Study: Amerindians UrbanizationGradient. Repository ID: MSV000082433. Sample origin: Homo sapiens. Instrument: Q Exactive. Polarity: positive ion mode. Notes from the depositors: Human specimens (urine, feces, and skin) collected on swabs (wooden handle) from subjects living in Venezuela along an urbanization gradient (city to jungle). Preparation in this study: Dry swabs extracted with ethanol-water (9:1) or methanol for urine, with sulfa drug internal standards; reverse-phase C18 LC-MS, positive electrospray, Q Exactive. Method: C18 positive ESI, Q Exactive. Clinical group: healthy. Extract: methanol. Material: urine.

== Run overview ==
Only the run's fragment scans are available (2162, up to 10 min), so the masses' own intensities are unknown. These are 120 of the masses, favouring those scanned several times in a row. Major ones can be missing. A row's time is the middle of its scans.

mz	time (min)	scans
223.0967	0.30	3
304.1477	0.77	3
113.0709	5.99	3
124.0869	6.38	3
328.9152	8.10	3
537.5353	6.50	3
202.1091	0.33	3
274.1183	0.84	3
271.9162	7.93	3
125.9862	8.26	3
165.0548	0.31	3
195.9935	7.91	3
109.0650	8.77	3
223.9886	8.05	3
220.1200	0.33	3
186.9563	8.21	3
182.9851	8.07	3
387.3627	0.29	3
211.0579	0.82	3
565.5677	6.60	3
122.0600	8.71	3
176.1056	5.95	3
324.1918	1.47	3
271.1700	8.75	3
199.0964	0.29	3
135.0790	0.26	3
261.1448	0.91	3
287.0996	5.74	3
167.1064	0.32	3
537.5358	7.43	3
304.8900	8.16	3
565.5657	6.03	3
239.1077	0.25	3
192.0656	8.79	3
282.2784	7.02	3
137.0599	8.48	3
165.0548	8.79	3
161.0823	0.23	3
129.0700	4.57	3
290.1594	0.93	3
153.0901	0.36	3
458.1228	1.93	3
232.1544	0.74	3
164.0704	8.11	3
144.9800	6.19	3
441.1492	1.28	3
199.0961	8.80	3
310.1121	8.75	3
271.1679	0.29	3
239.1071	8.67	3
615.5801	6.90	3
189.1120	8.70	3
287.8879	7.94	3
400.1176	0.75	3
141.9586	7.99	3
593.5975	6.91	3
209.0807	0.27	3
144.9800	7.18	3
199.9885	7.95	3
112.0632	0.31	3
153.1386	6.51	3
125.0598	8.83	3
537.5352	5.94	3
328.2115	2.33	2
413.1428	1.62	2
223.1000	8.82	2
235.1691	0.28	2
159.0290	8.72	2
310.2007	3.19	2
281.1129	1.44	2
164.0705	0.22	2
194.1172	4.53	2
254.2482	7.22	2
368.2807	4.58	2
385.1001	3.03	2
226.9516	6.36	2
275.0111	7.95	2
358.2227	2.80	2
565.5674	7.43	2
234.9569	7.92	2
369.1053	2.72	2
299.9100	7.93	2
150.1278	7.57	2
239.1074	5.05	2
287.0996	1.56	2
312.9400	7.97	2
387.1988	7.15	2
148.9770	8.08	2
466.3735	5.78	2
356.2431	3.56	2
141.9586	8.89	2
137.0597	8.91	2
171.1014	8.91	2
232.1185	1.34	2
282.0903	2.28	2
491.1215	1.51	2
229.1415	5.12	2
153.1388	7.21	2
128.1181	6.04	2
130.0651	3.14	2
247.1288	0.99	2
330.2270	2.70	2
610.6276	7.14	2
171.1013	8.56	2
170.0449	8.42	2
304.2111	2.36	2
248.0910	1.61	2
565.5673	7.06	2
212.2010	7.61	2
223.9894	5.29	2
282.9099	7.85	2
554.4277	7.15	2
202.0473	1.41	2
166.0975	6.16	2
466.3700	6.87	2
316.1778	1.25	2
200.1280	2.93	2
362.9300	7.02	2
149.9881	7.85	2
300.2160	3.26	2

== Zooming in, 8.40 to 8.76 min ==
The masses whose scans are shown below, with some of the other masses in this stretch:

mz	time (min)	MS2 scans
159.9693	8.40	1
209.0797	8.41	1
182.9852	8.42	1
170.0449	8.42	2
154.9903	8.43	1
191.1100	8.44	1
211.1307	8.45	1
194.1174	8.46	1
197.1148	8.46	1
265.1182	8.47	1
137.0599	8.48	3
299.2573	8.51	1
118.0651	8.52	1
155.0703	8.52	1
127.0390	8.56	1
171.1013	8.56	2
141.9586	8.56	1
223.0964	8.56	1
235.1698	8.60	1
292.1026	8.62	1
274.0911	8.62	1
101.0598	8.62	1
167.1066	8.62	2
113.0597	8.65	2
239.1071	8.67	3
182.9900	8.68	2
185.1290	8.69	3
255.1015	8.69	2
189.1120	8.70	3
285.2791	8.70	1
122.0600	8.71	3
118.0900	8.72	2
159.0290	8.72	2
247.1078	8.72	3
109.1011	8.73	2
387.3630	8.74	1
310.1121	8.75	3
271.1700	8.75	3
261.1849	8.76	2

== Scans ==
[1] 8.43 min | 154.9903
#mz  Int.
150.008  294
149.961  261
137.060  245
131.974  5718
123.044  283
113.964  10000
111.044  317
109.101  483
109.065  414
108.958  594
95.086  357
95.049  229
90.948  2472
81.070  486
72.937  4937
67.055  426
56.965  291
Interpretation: Reads as inorganic or metal-containing ion. Estimated probability 0.80.

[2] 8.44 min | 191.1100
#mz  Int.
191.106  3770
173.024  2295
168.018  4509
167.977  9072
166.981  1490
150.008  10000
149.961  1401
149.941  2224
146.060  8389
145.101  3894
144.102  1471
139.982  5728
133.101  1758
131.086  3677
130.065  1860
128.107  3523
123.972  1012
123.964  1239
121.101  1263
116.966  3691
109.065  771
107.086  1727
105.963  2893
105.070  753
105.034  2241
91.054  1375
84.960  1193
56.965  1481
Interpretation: Small ions: 128.107 C7H14NO+.

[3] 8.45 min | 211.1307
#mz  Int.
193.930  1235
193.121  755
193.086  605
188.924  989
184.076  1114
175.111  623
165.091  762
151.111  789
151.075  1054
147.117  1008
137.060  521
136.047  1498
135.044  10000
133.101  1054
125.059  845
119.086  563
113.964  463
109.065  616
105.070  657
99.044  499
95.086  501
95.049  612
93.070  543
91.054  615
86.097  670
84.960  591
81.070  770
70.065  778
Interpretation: Tentative composition C10H20NaO3+. This spectrum alone may not be enough to confirm it. Much of the strong signal is not assigned to this ion.

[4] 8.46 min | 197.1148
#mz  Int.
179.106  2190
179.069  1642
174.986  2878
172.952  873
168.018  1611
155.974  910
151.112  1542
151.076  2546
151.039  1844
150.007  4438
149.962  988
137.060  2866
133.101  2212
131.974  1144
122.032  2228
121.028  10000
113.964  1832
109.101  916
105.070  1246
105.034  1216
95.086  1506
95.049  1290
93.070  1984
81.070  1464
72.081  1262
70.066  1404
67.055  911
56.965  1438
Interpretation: Small ions: 72.081 C4H10N+.

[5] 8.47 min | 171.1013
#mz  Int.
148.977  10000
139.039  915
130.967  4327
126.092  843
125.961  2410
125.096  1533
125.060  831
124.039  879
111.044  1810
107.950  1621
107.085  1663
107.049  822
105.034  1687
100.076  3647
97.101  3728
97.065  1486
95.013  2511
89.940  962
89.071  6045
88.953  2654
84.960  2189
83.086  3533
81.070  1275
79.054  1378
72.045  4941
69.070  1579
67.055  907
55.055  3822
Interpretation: Composition C9H15O3+; not identified further. Much of the strong signal is not assigned to this ion.

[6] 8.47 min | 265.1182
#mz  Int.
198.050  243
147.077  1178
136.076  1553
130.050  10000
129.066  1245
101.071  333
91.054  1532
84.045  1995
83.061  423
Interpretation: Putatively Phenylacetylglutamine (C13H16N2O4, [M+H]+): NC(=O)CCC(NC(=O)Cc1ccccc1)C(=O)O Isomers are not excluded. Belongs to Carboxylic acids and derivatives.
Peak assignments: 83.061: C4H7N2+ (loss of C9H10O4); 84.045: C4H6NO+ (loss of C9H11NO3); 91.054: C7H7+ benzyl/tropylium; 101.071: C4H9N2O+ (loss of C9H8O3); 129.066: C5H9N2O2+ (loss of C8H8O2); 130.050: C5H8NO3+ (*C(CCC(N)=O)C(=O)O); 136.076: C8H10NO+ (*NC(=O)Cc1ccccc1); 147.077: C5H11N2O3+ (*NC(CCC(N)=O)C(=O)O)

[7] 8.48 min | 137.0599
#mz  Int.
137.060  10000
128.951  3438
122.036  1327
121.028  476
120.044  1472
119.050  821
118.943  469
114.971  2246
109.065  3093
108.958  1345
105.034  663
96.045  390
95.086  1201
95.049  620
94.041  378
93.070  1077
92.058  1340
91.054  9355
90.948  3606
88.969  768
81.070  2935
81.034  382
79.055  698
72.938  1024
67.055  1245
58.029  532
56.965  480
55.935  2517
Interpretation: C8H9O2+; most likely C8H8O2 as [M+H]+. No structure assigned. Estimated probability 0.77.
Peak assignments: 67.055: C5H7+ (loss of C3H2O2); 79.055: C6H7+ (loss of C2H2O2); 81.034: C5H5O+ (loss of C3H4O); 81.070: C6H9+ (loss of C2O2); 91.054: C7H7+ (loss of CH2O2); 93.070: C7H9+ (loss of CO2); 95.049: C6H7O+ (loss of C2H2O); 105.034: C7H5O+ (loss of CH4O); 109.065: C7H9O+ (loss of CO); 119.050: C8H7O+ (loss of H2O); 121.028: C7H5O2+ (loss of CH4); 122.036: C7H6O2+•; 137.060: C8H9O2+ (precursor)
Structure candidates for C8H8O2 [M+H]+, most likely first: 0.14 Phenylacetic acid, O=C(O)Cc1ccccc1; 0.86 something else

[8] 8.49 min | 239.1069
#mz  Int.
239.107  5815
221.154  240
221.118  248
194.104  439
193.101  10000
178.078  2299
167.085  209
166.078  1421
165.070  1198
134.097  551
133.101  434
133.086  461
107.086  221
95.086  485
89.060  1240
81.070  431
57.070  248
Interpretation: C16H15O2+; most likely C16H14O2 as [M+H]+. No structure assigned. Estimated probability 0.77.
Peak assignments: 81.070: C6H9+ (loss of C10H6O2); 165.070: C13H9+ (loss of C3H6O2); 166.078: C13H10+•; 178.078: C14H10+•; 193.101: C15H13+ (loss of CH2O2); 239.107: C16H15O2+ (precursor)
Structure candidates, most likely first: 0.13 Cicloprofen, CC(C(=O)O)c1ccc2c(c1)Cc1ccccc1-2 as [M+H]+; 0.05 2-[4-[hydroxy(phenyl)methyl]phenyl]propanoic acid, CC(C(=O)O)c1ccc(C(O)c2ccccc2)cc1 as [M+H-H2O]+; 0.82 something else

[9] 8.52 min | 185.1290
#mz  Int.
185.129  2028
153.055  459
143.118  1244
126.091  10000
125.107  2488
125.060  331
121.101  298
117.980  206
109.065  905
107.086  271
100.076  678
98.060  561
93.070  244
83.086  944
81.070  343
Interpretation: C9H17N2O2+; most likely C9H16N2O2 as [M+H]+. No structure assigned. Estimated probability 0.81.
Peak assignments: 83.086: C6H11+ (loss of C3H6N2O2); 98.060: C5H8NO+ (loss of C4H9NO); 100.076: C5H10NO+ (loss of C4H7NO); 109.065: C7H9O+ (loss of C2H8N2O); 125.107: C7H13N2+ (loss of C2H4O2); 126.091: C7H12NO+ (loss of C2H5NO); 143.118: C7H15N2O+ (loss of C2H2O); 185.129: C9H17N2O2+ (precursor)
Structure candidates for C9H16N2O2 [M+H]+, most likely first: 0.24 N-[3-(2-oxopyrrolidin-1-yl)propyl]acetamide, CC(=O)NCCCN1CCCC1=O; 0.76 something else

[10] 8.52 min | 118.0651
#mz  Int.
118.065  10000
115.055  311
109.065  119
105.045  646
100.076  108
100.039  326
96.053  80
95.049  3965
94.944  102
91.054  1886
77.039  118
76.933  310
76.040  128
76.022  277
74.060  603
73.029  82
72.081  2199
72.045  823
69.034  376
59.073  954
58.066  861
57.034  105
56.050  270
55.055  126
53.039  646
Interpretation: Composition C8H8N+; not identified further.

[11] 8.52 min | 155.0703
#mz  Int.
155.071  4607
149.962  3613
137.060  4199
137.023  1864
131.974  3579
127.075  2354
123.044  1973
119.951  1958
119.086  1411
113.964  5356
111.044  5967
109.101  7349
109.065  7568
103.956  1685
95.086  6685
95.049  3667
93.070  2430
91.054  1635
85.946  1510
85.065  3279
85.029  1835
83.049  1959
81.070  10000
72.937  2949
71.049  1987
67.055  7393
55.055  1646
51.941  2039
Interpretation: Neutral losses: H2O to 137.060, CH2O2 to 109.065, C2H4O2 to 95.049, C2H2O3 to 81.070. Small ions: 123.044 C7H7O2+, 111.044 C6H7O2+, 109.065 C7H9O+, 95.086 C7H11+, 95.049 C6H7O+, 93.070 C7H9+, 91.054 C7H7+, 85.065 C5H9O+, 85.029 C4H5O2+, 83.049 C5H7O+, 81.070 C6H9+, 71.049 C4H7O+, 67.055 C5H7+, 55.055 C4H7+.

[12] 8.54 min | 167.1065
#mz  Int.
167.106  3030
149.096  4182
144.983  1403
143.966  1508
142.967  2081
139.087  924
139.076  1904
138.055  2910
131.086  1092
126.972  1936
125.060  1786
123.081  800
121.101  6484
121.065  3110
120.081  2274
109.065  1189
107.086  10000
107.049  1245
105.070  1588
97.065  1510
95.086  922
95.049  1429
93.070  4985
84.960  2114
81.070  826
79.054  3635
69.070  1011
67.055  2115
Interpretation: Candidate ion formulas, none certain: C10H15O2+ 0.90. If C10H15O2+: peaks explained: 149.096 C10H13O+, 139.076 C8H11O2+, 131.086 C10H11+, 125.060 C7H9O2+, 123.081 C8H11O+, 121.101 C9H13+, 121.065 C8H9O+, 109.065 C7H9O+, 107.086 C8H11+, 107.049 C7H7O+, 105.070 C8H9+, 97.065 C6H9O+, 95.086 C7H11+, 95.049 C6H7O+, 93.070 C7H9+, 81.070 C6H9+, 79.054 C6H7+, 69.070 C5H9+, 67.055 C5H7+. Neutral losses: H2O to 149.096, CH2O2 to 121.101, C2H6O to 121.065, C2H4O2 to 107.086.

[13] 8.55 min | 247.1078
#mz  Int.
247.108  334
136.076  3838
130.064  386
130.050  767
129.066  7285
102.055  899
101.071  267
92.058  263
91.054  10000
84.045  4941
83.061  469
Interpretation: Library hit: Antineoplaston A10; C13H14N2O3; [M+H]+; O=C1CCC(NC(=O)Cc2ccccc2)C(=O)N1. Class: Organic acids and derivatives > Carboxylic acids and derivatives.
Peak assignments: 83.061: C4H7N2+ (loss of C9H8O3); 84.045: C4H6NO+ (loss of C9H9NO2); 91.054: C7H7+ benzyl/tropylium; 101.071: C4H9N2O+ (loss of C9H6O2); 129.066: C5H9N2O2+ (*NC1CCC(=O)NC1=O); 136.076: C8H10NO+ (*NC(=O)Cc1ccccc1); 247.108: C13H15N2O3+ (precursor)

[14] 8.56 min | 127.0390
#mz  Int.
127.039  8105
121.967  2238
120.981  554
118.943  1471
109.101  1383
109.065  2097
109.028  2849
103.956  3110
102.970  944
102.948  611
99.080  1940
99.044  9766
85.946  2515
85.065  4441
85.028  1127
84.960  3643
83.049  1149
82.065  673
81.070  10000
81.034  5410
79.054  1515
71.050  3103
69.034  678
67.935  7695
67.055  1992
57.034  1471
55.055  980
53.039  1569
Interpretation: Composition C6H7O3+; not identified further. A better scan would help confirm this.

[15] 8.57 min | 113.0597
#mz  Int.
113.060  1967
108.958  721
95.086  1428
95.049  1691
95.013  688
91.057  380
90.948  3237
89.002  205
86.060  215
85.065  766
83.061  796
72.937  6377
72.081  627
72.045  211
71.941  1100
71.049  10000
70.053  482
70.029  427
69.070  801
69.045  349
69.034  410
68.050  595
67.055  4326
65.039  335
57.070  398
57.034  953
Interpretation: C6H9O2+; most likely C6H8O2 as [M+H]+. No structure assigned. Estimated probability 0.86.
Peak assignments: 57.034: C3H5O+ (loss of C3H4O); 67.055: C5H7+ (loss of CH2O2); 69.034: C4H5O+ (loss of C2H4O); 69.070: C5H9+ (loss of CO2); 71.049: C4H7O+ (loss of C2H2O); 85.065: C5H9O+ (loss of CO); 95.049: C6H7O+ (loss of H2O); 113.060: C6H9O2+ (precursor)

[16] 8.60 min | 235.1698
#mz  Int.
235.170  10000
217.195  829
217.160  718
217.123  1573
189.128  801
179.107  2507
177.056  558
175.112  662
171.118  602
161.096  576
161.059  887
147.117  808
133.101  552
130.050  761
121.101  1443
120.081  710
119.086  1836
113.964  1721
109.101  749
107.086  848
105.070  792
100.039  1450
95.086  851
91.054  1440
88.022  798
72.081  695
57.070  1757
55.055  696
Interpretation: Neutral losses: H2O to 217.160, C2H6O to 189.128, C4H8 to 179.107. Small ions: 147.117 C11H15+, 133.101 C10H13+, 121.101 C9H13+, 119.086 C9H11+, 109.101 C8H13+, 107.086 C8H11+, 105.070 C8H9+, 95.086 C7H11+, 91.054 C7H7+, 72.081 C4H10N+, 57.070 C4H9+, 55.055 C4H7+.

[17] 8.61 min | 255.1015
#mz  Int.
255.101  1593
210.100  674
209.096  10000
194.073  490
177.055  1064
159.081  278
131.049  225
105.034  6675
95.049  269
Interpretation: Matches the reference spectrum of Ketoprofen. Formula C16H14O3, ion [M+H]+, structure CC(C(=O)O)c1cccc(C(=O)c2ccccc2)c1. Belongs to Benzene and substituted derivatives.
Peak assignments: 105.034: C7H5O+ benzoyl; 131.049: C9H7O+ (loss of C7H8O2); 177.055: C10H9O3+ (*C(=O)c1cccc(C(C)C(=O)O)c1); 209.096: C15H13O+ (loss of CH2O2); 255.101: C16H15O3+ (precursor)

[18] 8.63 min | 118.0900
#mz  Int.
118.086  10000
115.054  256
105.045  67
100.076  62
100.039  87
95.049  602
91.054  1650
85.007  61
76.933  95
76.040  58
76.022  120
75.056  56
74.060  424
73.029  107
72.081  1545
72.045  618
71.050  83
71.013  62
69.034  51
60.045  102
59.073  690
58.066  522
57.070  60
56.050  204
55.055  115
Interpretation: No confident match or formula.

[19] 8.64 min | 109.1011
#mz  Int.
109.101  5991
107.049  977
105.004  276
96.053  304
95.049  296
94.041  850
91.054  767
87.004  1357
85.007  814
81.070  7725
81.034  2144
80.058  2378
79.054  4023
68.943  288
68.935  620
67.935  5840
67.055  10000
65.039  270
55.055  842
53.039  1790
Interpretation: Composition C8H13+; not identified further. May be an in-source fragment. Estimated probability 0.98.
Peak assignments: 53.039: C4H5+ (loss of C4H8); 55.055: C4H7+ (loss of C4H6); 67.055: C5H7+ (loss of C3H6); 79.054: C6H7+ (loss of C2H6); 81.070: C6H9+ (loss of C2H4); 109.101: C8H13+ (precursor)

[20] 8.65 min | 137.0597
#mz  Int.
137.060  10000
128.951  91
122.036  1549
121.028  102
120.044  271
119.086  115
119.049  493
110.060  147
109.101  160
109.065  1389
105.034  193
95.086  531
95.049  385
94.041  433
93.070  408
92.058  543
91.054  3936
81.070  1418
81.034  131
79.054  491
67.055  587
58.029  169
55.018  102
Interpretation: Composition C8H9O2+; not identified further. Estimated probability 1.00.
Peak assignments: 67.055: C5H7+ (loss of C3H2O2); 79.054: C6H7+ (loss of C2H2O2); 81.070: C6H9+ (loss of C2O2); 91.054: C7H7+ (loss of CH2O2); 93.070: C7H9+ (loss of CO2); 94.041: C6H6O+•; 95.049: C6H7O+ (loss of C2H2O); 105.034: C7H5O+ (loss of CH4O); 109.065: C7H9O+ (loss of CO); 119.049: C8H7O+ (loss of H2O); 122.036: C7H6O2+•; 137.060: C8H9O2+ (precursor)

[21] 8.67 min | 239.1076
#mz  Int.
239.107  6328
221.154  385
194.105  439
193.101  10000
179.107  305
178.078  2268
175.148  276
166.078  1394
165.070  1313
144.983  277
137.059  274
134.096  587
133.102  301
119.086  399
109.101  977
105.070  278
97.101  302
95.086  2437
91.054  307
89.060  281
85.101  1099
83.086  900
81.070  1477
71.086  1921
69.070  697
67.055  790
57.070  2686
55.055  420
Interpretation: Composition C16H15O2+; not identified further. Estimated probability 0.92.
Peak assignments: 55.055: C4H7+ (loss of C12H8O2); 57.070: C4H9+ (loss of C12H6O2); 67.055: C5H7+ (loss of C11H8O2); 69.070: C5H9+ (loss of C11H6O2); 81.070: C6H9+ (loss of C10H6O2); 165.070: C13H9+ (loss of C3H6O2); 166.078: C13H10+•; 178.078: C14H10+•; 193.101: C15H13+ (loss of CH2O2); 239.107: C16H15O2+ (precursor)

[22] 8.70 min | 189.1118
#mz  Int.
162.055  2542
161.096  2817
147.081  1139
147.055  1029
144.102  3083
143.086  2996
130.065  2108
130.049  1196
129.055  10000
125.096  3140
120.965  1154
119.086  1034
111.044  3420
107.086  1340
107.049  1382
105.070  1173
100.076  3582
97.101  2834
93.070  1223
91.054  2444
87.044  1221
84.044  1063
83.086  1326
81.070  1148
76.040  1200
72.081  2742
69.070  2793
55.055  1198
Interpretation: C9H17O4+; most likely C9H16O4 as [M+H]+. No structure assigned. Estimated probability 0.96.
Peak assignments: 55.055: C4H7+ (loss of C5H10O4); 69.070: C5H9+ (loss of C4H8O4); 81.070: C6H9+ (loss of C3H8O4); 83.086: C6H11+ (loss of C3H6O4); 87.044: C4H7O2+ (loss of C5H10O2); 91.054: C7H7+; 93.070: C7H9+; 97.101: C7H13+ (loss of C2H4O4); 105.070: C8H9+; 107.049: C7H7O+; 107.086: C8H11+; 111.044: C6H7O2+; 125.096: C8H13O+ (loss of CH2O2 + H2O); 129.055: C6H9O3+ (loss of C3H8O)

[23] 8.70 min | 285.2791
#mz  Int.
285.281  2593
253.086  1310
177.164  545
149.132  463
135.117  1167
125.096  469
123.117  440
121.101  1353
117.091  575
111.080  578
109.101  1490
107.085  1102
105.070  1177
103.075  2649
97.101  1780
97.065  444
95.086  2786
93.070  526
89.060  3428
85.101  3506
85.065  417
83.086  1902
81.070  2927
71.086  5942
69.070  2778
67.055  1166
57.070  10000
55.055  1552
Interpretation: [M+H]+ of C18H36O2; probably stearic acid, CCCCCCCCCCCCCCCCCC(=O)O or a near isomer. Estimated probability 0.81. Likely class: Fatty Acyls.
Peak assignments: 55.055: C4H7+; 57.070: C4H9+; 67.055: C5H7+; 69.070: C5H9+; 71.086: C5H11+; 81.070: C6H9+; 83.086: C6H11+; 85.065: C5H9O+; 85.101: C6H13+; 93.070: C7H9+; 95.086: C7H11+; 97.065: C6H9O+; 97.101: C7H13+ (loss of C11H24O2); 103.075: C5H11O2+ (loss of C13H26); 107.085: C8H11+; 109.101: C8H13+; 111.080: C7H11O+; 117.091: C6H13O2+ (loss of C12H24); 121.101: C9H13+; 123.117: C9H15+; 125.096: C8H13O+; 135.117: C10H15+; 149.132: C11H17+; 285.281: C18H37O2+ (precursor)
Structure candidates for C18H36O2 [M+H]+, most likely first: 0.25 stearic acid, CCCCCCCCCCCCCCCCCC(=O)O; 0.06 ethyl hexadecanoate, CCCCCCCCCCCCCCCC(=O)OCC; 0.69 something else

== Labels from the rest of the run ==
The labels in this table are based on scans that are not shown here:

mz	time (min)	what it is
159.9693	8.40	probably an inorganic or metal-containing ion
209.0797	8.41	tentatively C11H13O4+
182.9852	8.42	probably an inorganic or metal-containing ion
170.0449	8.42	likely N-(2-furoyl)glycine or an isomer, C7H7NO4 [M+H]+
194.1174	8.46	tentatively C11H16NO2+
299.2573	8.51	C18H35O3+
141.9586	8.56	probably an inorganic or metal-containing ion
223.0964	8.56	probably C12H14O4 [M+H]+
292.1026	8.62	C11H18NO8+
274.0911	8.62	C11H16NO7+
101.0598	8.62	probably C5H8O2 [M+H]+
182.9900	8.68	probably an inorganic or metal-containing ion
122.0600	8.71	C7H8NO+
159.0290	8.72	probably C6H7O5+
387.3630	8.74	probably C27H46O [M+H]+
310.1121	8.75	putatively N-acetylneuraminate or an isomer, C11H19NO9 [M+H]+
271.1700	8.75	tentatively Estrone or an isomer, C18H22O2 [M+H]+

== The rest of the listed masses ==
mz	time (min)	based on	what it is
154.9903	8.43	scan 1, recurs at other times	probably an inorganic or metal-containing ion (perhaps background, or a peak's tail)
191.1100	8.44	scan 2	no label
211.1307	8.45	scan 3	tentatively C10H20NaO3+ (the spectrum may be mixed)
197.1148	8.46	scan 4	no label
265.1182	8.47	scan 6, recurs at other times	putatively Phenylacetylglutamine, C13H16N2O4 [M+H]+ (perhaps background, or a peak's tail)
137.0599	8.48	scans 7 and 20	probably C8H8O2 [M+H]+
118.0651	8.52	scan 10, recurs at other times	probably C8H8N+ (perhaps background, or a peak's tail)
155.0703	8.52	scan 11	no label
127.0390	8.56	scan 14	probably C6H7O3+
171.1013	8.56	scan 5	probably C9H15O3+ (the spectrum may be mixed)
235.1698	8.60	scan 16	no label
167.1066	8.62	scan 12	no label
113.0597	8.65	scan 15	probably C6H8O2 [M+H]+
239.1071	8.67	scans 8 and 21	probably C16H14O2 [M+H]+
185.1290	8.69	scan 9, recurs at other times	probably C9H16N2O2 [M+H]+ (perhaps background, or a peak's tail)
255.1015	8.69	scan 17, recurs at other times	putatively Ketoprofen, C16H14O3 [M+H]+ (perhaps background, or a peak's tail)
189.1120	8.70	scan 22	probably C9H16O4 [M+H]+
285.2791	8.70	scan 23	likely stearic acid or an isomer, C18H36O2 [M+H]+
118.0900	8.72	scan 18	no label
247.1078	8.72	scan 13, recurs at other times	putatively Antineoplaston A10, C13H14N2O3 [M+H]+ (perhaps background, or a peak's tail)
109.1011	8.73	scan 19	C8H13+
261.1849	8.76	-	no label